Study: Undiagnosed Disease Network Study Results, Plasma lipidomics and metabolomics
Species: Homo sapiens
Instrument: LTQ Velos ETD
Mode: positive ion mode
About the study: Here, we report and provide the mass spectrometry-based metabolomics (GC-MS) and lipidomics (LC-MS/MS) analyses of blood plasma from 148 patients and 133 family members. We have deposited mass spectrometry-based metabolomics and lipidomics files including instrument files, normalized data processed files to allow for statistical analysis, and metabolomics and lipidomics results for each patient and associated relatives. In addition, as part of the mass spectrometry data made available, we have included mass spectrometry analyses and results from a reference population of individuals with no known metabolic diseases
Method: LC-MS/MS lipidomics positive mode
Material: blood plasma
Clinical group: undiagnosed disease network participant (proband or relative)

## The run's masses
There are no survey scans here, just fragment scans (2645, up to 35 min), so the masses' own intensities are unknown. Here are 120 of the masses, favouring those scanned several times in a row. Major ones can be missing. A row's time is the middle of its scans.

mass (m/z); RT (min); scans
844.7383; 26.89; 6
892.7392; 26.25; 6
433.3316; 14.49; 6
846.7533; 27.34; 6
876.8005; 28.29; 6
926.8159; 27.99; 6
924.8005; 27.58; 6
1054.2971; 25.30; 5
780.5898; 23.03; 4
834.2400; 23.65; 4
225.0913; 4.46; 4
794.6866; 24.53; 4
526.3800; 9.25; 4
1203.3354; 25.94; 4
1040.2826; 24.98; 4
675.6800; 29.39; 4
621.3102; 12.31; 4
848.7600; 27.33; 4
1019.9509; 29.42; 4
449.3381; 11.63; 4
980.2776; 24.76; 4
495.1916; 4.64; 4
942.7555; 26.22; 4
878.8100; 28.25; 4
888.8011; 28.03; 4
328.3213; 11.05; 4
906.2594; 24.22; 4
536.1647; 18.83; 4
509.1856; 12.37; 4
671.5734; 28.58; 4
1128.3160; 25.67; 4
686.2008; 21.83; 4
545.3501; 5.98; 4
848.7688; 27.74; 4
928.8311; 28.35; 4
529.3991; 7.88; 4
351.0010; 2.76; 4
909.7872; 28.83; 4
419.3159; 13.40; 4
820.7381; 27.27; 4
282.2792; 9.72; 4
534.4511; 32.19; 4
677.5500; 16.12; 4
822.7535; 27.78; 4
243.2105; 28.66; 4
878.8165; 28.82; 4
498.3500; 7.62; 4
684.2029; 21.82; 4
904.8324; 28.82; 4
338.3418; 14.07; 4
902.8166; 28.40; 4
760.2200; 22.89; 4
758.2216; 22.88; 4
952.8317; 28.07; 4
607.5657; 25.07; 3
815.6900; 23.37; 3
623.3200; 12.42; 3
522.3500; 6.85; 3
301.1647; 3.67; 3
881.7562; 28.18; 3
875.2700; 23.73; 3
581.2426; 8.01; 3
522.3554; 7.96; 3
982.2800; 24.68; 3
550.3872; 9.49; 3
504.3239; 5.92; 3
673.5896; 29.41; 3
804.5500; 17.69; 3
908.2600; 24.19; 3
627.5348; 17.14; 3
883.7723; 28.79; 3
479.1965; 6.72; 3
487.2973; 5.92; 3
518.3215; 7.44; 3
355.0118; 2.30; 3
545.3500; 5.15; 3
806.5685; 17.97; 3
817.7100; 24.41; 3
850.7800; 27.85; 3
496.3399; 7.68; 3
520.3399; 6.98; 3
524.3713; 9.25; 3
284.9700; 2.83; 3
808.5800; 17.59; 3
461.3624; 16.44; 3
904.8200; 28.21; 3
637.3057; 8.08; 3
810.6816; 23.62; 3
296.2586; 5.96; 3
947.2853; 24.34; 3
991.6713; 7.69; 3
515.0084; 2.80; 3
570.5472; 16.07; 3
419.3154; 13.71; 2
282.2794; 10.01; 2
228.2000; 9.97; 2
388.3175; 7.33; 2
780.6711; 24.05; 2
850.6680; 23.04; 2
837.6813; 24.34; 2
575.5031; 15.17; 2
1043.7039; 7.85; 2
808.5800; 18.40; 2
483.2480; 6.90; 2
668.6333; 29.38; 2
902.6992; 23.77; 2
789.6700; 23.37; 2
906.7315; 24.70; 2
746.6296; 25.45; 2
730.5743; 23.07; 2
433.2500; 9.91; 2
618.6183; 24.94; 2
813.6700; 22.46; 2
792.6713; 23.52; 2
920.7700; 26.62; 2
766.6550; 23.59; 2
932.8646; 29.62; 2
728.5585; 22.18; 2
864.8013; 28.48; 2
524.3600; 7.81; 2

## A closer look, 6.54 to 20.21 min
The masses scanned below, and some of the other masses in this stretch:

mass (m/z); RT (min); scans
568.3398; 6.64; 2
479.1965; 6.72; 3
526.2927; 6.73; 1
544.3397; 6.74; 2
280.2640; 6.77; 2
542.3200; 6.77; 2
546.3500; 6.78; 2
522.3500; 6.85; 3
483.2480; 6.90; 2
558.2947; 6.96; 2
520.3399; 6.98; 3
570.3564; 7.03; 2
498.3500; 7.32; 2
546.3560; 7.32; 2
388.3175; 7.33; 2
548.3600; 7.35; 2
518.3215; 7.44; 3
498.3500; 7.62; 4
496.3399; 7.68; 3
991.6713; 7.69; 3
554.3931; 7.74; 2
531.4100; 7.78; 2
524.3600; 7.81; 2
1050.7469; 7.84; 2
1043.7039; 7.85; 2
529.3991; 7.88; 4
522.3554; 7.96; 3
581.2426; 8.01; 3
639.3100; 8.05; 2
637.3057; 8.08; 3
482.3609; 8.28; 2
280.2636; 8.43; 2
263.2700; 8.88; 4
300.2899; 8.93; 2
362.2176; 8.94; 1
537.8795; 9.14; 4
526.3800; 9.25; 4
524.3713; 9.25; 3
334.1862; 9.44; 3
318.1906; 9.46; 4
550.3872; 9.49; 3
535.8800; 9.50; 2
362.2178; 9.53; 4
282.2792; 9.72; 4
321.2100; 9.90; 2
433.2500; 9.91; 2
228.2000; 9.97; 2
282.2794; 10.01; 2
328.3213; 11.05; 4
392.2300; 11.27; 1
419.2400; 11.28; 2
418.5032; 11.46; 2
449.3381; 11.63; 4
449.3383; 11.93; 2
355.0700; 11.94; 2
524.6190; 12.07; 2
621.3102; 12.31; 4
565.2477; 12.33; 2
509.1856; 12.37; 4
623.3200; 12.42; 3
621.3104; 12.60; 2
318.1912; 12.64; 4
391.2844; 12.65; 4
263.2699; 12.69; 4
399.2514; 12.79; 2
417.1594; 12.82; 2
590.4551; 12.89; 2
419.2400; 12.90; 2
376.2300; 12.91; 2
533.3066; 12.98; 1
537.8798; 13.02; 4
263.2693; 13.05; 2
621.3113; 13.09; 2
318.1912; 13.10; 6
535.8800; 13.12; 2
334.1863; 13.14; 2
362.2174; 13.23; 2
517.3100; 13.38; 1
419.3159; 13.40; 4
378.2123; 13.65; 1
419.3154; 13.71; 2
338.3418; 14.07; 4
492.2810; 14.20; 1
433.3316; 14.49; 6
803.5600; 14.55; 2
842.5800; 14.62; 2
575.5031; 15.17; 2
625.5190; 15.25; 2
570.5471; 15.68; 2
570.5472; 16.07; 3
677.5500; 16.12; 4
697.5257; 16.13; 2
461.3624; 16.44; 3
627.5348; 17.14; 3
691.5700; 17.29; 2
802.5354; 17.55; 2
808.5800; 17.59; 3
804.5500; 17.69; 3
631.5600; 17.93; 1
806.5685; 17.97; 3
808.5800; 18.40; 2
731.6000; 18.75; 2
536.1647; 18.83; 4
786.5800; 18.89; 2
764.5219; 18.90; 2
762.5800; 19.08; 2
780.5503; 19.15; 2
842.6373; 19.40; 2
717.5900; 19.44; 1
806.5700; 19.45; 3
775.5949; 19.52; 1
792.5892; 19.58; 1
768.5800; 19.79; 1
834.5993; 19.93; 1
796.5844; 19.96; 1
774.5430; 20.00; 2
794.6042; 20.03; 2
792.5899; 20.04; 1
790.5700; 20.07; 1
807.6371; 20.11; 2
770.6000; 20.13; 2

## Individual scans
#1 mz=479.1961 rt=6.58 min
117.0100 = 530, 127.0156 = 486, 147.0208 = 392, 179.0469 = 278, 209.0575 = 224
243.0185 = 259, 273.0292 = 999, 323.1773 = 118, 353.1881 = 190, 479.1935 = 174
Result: C21H37O8P2+; most likely C21H36O8P2 as [M+H]+. No structure assigned. (p = 0.81).
Annotated peaks: 127.0156 C2H8O4P+; 147.0208 C5H8O3P+; 179.0469 C6H12O4P+; 209.0575 C7H14O5P+; 243.0185 C6H13O6P2+; 273.0292 C7H15O7P2+; 323.1773 C18H28O3P+; 353.1881 C19H30O4P+; 479.1935 precursor
Possible structures for C21H36O8P2 [M+H]+ (probability): COP(=O)(OC)OCC1(CO)COP(Oc2ccc(C(C)(C)C)cc2C(C)(C)C)OC1 (in silico): 0.13; none of these: 0.87

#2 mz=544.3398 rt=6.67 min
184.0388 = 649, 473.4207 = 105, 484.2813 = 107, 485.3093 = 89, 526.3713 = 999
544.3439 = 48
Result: Tentative composition C28H51NO7P+. This scan alone may not settle the call. Some main peaks are unassigned, so the spectrum may be mixed.

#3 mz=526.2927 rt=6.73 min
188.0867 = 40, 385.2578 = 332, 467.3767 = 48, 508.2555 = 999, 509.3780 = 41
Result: The ion is C27H45NO7P+. This scan alone may not settle the call.

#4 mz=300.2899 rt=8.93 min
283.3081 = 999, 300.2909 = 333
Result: The ion is C18H38NO2+. This scan alone may not settle the call. Some main peaks are unassigned, so the spectrum may be mixed.

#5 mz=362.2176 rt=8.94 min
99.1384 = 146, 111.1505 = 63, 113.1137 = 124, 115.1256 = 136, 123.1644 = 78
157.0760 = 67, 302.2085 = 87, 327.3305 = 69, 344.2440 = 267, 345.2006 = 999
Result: The ion is C17H32NO7+. This scan alone may not settle the call.

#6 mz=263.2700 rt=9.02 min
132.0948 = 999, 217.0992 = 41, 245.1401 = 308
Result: Tentative composition C14H35N2O2+. This scan alone may not settle the call. Some main peaks are unassigned, so the spectrum may be mixed.

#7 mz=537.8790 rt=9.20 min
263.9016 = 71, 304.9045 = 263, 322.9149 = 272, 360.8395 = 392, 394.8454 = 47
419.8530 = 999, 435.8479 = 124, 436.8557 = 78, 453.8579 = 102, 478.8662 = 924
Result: Reads as inorganic or metal-containing ion. (p = 0.80)

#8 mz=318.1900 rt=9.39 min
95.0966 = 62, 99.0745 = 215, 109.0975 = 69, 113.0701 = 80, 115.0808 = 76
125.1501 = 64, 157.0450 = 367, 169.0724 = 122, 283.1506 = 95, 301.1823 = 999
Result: Tentative composition C15H28NO6+. This scan alone may not settle the call. Some main peaks are unassigned, so the spectrum may be mixed.

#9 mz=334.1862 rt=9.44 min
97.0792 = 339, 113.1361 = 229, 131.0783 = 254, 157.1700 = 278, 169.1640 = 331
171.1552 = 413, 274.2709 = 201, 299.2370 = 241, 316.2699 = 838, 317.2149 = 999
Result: By mass alone: 157.1700 C9H21N2+.

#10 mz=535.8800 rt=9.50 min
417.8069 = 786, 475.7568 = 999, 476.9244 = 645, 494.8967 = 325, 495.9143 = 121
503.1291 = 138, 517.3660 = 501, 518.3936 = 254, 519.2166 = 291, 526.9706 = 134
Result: Reads as inorganic or metal-containing ion. This scan alone may not settle the call. (p = 0.78)

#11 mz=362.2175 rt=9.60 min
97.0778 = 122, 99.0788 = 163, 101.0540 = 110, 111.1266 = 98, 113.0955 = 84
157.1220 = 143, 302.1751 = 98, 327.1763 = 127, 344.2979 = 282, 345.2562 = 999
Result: The ion is C17H32NO7+. This scan alone may not settle the call.

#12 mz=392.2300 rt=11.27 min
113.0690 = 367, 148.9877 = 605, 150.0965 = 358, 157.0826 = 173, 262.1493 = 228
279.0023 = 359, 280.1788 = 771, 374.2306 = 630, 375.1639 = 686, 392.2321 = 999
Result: Unknown.

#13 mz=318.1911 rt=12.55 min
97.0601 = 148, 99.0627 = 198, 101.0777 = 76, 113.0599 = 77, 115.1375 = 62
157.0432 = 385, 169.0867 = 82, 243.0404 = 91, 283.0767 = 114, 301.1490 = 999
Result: The ion is C15H28NO6+. This scan alone may not settle the call.

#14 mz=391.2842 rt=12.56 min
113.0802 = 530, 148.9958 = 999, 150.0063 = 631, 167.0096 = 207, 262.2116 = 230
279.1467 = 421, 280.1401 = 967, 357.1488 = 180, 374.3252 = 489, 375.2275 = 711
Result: Tentative composition C24H39O4+. Some main peaks are unassigned, so the spectrum may be mixed.

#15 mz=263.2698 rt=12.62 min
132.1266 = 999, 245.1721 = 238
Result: Tentative composition C14H35N2O2+. This scan alone may not settle the call. (p = 0.73)

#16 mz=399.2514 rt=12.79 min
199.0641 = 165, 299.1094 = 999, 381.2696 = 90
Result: The ion is C18H40O7P+. This scan alone may not settle the call. Some main peaks are unassigned, so the spectrum may be mixed.

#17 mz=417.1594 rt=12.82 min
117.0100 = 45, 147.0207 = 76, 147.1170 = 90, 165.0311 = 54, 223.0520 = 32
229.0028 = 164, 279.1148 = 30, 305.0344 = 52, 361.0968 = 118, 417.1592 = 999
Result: C19H31O6P2+; most likely C19H30O6P2 as [M+H]+. No structure assigned. (p = 0.81).
Annotated peaks: 147.0207 C5H8O3P+; 147.1170 C11H15+; 223.0520 C11H12O3P+; 229.0028 C5H11O6P2+; 279.1148 C15H20O3P+; 305.0344 C11H15O6P2+; 361.0968 C15H23O6P2+; 417.1592 precursor
Possible structures for C19H30O6P2 [M+H]+ (probability): CC(C)(C)c1ccc(OP2OCC3(COP(O)OC3)CO2)c(C(C)(C)C)c1: 0.51; none of these: 0.49

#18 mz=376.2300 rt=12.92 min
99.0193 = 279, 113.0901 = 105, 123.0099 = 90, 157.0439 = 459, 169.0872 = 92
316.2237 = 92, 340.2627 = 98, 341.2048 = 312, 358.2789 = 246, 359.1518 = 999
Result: By mass alone: 99.0193 C3H3N2O2+.

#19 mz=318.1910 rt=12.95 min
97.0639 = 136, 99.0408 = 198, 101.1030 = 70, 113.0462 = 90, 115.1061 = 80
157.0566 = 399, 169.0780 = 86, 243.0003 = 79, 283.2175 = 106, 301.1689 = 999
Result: The ion is C15H28NO6+. This scan alone may not settle the call.

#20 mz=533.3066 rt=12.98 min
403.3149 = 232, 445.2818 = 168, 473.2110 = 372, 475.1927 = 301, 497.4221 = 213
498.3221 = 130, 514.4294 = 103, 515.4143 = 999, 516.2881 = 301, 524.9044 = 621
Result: Tentative composition C28H46NaO8+. This scan alone may not settle the call.

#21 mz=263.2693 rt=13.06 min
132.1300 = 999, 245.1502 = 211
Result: Tentative composition C14H35N2O2+. This scan alone may not settle the call. Some main peaks are unassigned, so the spectrum may be mixed.

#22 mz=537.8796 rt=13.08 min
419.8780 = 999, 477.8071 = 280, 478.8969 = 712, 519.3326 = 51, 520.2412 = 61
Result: Reads as inorganic or metal-containing ion. (p = 0.80)

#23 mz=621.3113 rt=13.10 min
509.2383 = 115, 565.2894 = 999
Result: The ion is C33H51O7P2+. This scan alone may not settle the call.

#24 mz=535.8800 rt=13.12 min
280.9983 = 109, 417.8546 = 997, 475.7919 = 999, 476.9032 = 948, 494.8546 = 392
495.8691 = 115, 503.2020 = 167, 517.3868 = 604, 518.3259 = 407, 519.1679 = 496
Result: Reads as inorganic or metal-containing ion. This scan alone may not settle the call. (p = 0.78)

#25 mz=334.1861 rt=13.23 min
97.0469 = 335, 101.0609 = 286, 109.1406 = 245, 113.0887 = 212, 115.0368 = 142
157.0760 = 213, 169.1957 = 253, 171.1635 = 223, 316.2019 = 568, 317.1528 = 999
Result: By mass alone: 169.1957 C12H25+, 157.0760 C10H9N2+.

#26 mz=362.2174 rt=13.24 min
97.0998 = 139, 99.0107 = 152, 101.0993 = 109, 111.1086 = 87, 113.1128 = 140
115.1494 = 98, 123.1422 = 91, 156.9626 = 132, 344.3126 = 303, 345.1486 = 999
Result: The ion is C17H32NO7+. This scan alone may not settle the call.

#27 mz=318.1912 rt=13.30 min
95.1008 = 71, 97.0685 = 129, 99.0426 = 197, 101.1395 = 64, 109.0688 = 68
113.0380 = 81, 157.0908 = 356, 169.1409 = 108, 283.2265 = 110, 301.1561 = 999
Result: The ion is C15H28NO6+. This scan alone may not settle the call. Some main peaks are unassigned, so the spectrum may be mixed.

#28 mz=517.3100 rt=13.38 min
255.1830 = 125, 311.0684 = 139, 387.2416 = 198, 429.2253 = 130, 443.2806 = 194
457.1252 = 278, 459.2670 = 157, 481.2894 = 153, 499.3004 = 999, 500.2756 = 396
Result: Neutral losses: H2O to 499.3004, 2 H2O to 481.2894.

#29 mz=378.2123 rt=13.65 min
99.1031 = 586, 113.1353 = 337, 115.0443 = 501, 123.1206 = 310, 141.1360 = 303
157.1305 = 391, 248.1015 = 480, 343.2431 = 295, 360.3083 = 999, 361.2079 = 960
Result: Tentative composition C17H32NO8+. This scan alone may not settle the call.

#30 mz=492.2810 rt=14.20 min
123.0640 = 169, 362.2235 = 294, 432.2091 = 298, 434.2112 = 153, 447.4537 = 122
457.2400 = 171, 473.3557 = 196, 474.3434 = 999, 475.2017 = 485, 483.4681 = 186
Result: Unassigned.

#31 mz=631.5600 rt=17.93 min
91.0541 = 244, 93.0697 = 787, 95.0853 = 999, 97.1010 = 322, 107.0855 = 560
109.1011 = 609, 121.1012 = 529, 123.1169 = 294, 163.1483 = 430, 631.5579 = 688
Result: By mass alone: 163.1483 C12H19+, 123.1169 C9H15+, 121.1012 C9H13+, 109.1011 C8H13+, 107.0855 C8H11+, 97.1010 C7H13+, 95.0853 C7H11+, 93.0697 C7H9+, 91.0541 C7H7+.

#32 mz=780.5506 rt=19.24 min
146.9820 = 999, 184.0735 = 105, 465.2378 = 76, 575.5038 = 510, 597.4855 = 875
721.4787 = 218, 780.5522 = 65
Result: C42H80NNaO8P+; most likely C42H80NO8P as [M+Na]+. No structure assigned. (p = 0.83). Likely class: Glycerophospholipids.
Annotated peaks: 146.9820 C2H5NaO4P+; 465.2378 C23H39NaO6P+; 721.4787 C39H71NaO8P+; 780.5522 precursor

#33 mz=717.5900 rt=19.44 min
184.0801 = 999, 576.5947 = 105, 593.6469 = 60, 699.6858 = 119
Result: Tentative composition C40H82N2O6P+. This scan alone may not settle the call.

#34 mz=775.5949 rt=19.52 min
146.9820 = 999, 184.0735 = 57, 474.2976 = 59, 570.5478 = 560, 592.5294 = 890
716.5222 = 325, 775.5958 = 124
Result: Tentative composition C42H84N2O8P+. This scan alone may not settle the call. (p = 0.80).
Annotated peaks: 184.0735 C5H15NO4P+; 474.2976 C24H45NO6P+; 570.5478 C35H72NO4+; 592.5294 C37H70NO4+; 716.5222 C39H75NO8P+; 775.5958 precursor

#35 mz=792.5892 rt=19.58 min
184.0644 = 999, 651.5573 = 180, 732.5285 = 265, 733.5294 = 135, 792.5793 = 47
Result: Tentatively the lipid PC 38:4 (C46H84NO8P, [M+H-H2O]+). This scan alone may not settle the call. (p = 0.67)

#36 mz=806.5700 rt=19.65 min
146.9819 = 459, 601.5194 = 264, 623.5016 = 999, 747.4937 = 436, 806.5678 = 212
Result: Tentative composition C44H82NNaO8P+. This scan alone may not settle the call. (p = 0.68).
Annotated peaks: 146.9819 C2H5NaO4P+; 747.4937 C41H73NaO8P+; 806.5678 precursor

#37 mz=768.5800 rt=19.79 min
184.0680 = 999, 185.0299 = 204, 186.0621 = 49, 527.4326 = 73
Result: Tentative composition C44H81NO7P+. What was isolated is the M+2 isotope of that ion.

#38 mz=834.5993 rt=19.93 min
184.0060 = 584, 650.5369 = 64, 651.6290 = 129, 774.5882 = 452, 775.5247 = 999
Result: Tentative composition C48H85NO8P+. This scan alone may not settle the call.

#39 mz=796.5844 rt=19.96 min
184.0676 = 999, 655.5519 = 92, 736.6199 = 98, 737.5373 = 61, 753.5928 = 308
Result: The ion is C45H83NO8P+. Some main peaks are unassigned, so the spectrum may be mixed.

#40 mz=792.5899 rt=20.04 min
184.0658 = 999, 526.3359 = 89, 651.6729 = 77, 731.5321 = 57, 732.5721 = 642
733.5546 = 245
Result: Likely the lipid PC O-38:6 (C46H82NO7P, [M+H]+). This scan alone may not settle the call. (p = 0.75).
Annotated peaks: 732.5721 C44H79NO5P+; 733.5546 C44H78O6P+

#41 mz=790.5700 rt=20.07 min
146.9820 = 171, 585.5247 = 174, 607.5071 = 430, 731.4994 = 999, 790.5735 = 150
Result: C44H82NNaO7P+; most likely C44H82NO7P as [M+Na]+. No structure assigned. (p = 0.77). Likely class: Glycerophospholipids.
Annotated peaks: 146.9820 C2H5NaO4P+; 731.4994 C41H73NaO7P+; 790.5735 precursor

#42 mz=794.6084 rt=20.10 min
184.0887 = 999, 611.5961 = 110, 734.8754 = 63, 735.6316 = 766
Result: Tentative composition C46H85NO7P+. This scan alone may not settle the call. (p = 0.61).
Annotated peaks: 611.5961 C39H79O4+

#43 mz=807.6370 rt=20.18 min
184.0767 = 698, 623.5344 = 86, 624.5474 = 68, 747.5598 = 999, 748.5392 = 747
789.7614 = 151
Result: Likely the lipid SM 42:5;O2 (C47H87N2O6P, [M+H]+). (p = 0.81).
Annotated peaks: 184.0767 C12H10NO+; 624.5474 C38H75NO3P+; 747.5598 C44H78NO6P+•

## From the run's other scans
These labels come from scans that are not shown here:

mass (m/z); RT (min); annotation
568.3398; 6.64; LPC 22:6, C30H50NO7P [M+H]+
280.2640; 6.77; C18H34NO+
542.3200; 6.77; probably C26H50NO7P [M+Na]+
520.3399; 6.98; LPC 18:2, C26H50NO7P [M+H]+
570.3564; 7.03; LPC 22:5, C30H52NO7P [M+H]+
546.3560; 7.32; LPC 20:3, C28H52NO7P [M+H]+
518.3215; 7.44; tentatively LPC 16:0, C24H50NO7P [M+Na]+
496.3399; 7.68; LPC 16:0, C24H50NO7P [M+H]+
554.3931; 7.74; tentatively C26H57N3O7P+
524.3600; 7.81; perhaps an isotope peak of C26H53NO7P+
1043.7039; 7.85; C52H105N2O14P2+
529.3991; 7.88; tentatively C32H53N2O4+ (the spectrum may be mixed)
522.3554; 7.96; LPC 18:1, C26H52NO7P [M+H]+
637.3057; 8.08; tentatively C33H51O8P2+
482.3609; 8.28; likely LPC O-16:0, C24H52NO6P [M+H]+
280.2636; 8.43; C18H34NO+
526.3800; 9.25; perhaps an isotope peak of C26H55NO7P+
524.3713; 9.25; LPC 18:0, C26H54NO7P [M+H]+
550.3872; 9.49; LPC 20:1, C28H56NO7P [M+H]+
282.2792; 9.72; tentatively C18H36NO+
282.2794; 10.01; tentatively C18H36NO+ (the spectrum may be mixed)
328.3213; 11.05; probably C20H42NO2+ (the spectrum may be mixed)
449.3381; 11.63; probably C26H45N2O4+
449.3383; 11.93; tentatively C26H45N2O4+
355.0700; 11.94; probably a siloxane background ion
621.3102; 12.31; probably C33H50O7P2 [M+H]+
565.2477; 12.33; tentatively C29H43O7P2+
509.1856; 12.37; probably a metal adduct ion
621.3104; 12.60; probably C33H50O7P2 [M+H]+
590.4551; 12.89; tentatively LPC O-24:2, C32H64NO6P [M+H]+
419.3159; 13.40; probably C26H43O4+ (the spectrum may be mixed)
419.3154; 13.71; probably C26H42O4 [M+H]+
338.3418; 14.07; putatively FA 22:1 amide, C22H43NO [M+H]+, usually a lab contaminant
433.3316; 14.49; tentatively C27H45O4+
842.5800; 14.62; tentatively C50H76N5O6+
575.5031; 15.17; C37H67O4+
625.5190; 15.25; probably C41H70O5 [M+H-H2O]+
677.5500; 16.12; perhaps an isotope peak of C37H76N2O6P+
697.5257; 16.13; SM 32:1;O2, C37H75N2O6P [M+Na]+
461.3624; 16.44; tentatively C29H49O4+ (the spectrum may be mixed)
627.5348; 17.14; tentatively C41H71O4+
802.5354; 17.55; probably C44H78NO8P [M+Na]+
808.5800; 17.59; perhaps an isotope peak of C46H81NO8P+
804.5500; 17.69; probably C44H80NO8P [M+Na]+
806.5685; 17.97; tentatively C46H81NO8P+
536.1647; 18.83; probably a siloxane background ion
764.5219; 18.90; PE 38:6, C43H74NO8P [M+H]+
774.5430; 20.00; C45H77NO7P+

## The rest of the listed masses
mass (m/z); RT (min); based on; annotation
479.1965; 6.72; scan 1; probably C21H36O8P2 [M+H]+
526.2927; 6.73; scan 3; probably C27H45NO7P+
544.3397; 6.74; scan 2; tentatively C28H51NO7P+ (the spectrum may be mixed)
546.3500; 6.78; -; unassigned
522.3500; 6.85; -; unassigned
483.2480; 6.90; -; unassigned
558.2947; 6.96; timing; probably [M+K]+ of the molecule that gives 520.3399 (LPC 18:2)
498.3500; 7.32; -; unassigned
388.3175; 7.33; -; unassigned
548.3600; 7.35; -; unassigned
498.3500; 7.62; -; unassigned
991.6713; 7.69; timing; probably [2M+H]+ of the molecule that gives 496.3399 (LPC 16:0)
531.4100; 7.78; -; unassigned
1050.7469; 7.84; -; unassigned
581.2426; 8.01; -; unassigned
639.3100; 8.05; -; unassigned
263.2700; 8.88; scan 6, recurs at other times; tentatively C14H35N2O2+ (the spectrum may be mixed) (perhaps background, or a peak's tail)
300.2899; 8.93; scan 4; probably C18H38NO2+ (the spectrum may be mixed)
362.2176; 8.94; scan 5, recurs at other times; probably C17H32NO7+ (perhaps background, or a peak's tail)
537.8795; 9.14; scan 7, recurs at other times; probably an inorganic or metal-containing ion (perhaps background, or a peak's tail)
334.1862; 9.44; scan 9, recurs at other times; unassigned (perhaps background, or a peak's tail)
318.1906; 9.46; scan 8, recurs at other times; tentatively C15H28NO6+ (the spectrum may be mixed) (perhaps background, or a peak's tail)
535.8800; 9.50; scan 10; probably an inorganic or metal-containing ion
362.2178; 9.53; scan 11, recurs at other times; probably C17H32NO7+ (perhaps background, or a peak's tail)
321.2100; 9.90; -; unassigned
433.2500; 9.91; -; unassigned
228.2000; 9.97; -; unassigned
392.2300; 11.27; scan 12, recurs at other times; unassigned (perhaps background, or a peak's tail)
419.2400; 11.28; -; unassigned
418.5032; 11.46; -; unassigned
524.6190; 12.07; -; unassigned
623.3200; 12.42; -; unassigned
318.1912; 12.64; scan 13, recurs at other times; probably C15H28NO6+ (perhaps background, or a peak's tail)
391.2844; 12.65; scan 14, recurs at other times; tentatively C24H39O4+ (the spectrum may be mixed) (perhaps background, or a peak's tail)
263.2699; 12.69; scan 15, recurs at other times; tentatively C14H35N2O2+ (perhaps background, or a peak's tail)
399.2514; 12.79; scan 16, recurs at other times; probably C18H40O7P+ (the spectrum may be mixed) (perhaps background, or a peak's tail)
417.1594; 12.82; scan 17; probably C19H30O6P2 [M+H]+
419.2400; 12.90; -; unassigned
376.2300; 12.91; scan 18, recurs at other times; unassigned (perhaps background, or a peak's tail)
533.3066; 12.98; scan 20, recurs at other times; tentatively C28H46NaO8+ (perhaps background, or a peak's tail)
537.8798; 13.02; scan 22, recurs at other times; probably an inorganic or metal-containing ion (perhaps background, or a peak's tail)
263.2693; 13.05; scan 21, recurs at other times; tentatively C14H35N2O2+ (the spectrum may be mixed) (perhaps background, or a peak's tail)
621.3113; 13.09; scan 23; probably C33H51O7P2+
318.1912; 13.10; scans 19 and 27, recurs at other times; probably C15H28NO6+ (perhaps background, or a peak's tail)
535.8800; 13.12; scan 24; probably an inorganic or metal-containing ion
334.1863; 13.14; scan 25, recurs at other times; unassigned (perhaps background, or a peak's tail)
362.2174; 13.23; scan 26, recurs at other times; probably C17H32NO7+ (perhaps background, or a peak's tail)
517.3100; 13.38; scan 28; unassigned
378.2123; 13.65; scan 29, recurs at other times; tentatively C17H32NO8+ (perhaps background, or a peak's tail)
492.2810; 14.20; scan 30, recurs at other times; unassigned (perhaps background, or a peak's tail)
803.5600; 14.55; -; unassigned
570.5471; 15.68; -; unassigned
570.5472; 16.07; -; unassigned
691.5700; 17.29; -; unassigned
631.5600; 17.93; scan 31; unassigned
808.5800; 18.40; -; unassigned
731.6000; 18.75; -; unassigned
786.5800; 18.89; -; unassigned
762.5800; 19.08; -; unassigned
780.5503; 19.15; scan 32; probably C42H80NO8P [M+Na]+
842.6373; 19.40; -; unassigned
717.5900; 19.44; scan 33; tentatively C40H82N2O6P+
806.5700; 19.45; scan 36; tentatively C44H82NNaO8P+
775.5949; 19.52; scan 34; tentatively C42H84N2O8P+
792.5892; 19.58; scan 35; tentatively PC 38:4, C46H84NO8P [M+H-H2O]+
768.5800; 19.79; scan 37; perhaps an isotope peak of C44H81NO7P+
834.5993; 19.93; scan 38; tentatively C48H85NO8P+
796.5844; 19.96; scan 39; probably C45H83NO8P+ (the spectrum may be mixed)
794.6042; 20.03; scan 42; tentatively C46H85NO7P+
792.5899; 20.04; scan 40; likely PC O-38:6, C46H82NO7P [M+H]+
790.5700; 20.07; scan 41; probably C44H82NO7P [M+Na]+
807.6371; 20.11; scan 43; likely SM 42:5;O2, C47H87N2O6P [M+H]+
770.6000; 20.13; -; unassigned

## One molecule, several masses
- At 6.98 min, 2 masses probably come from one molecule, LPC 18:2 (C26H50NO7P): 520.3399 [M+H]+ and 558.2947 [M+K]+.
- At 7.68 min, 2 masses probably come from one molecule, LPC 16:0 (C24H50NO7P): 496.3399 [M+H]+ and 991.6713 [2M+H]+.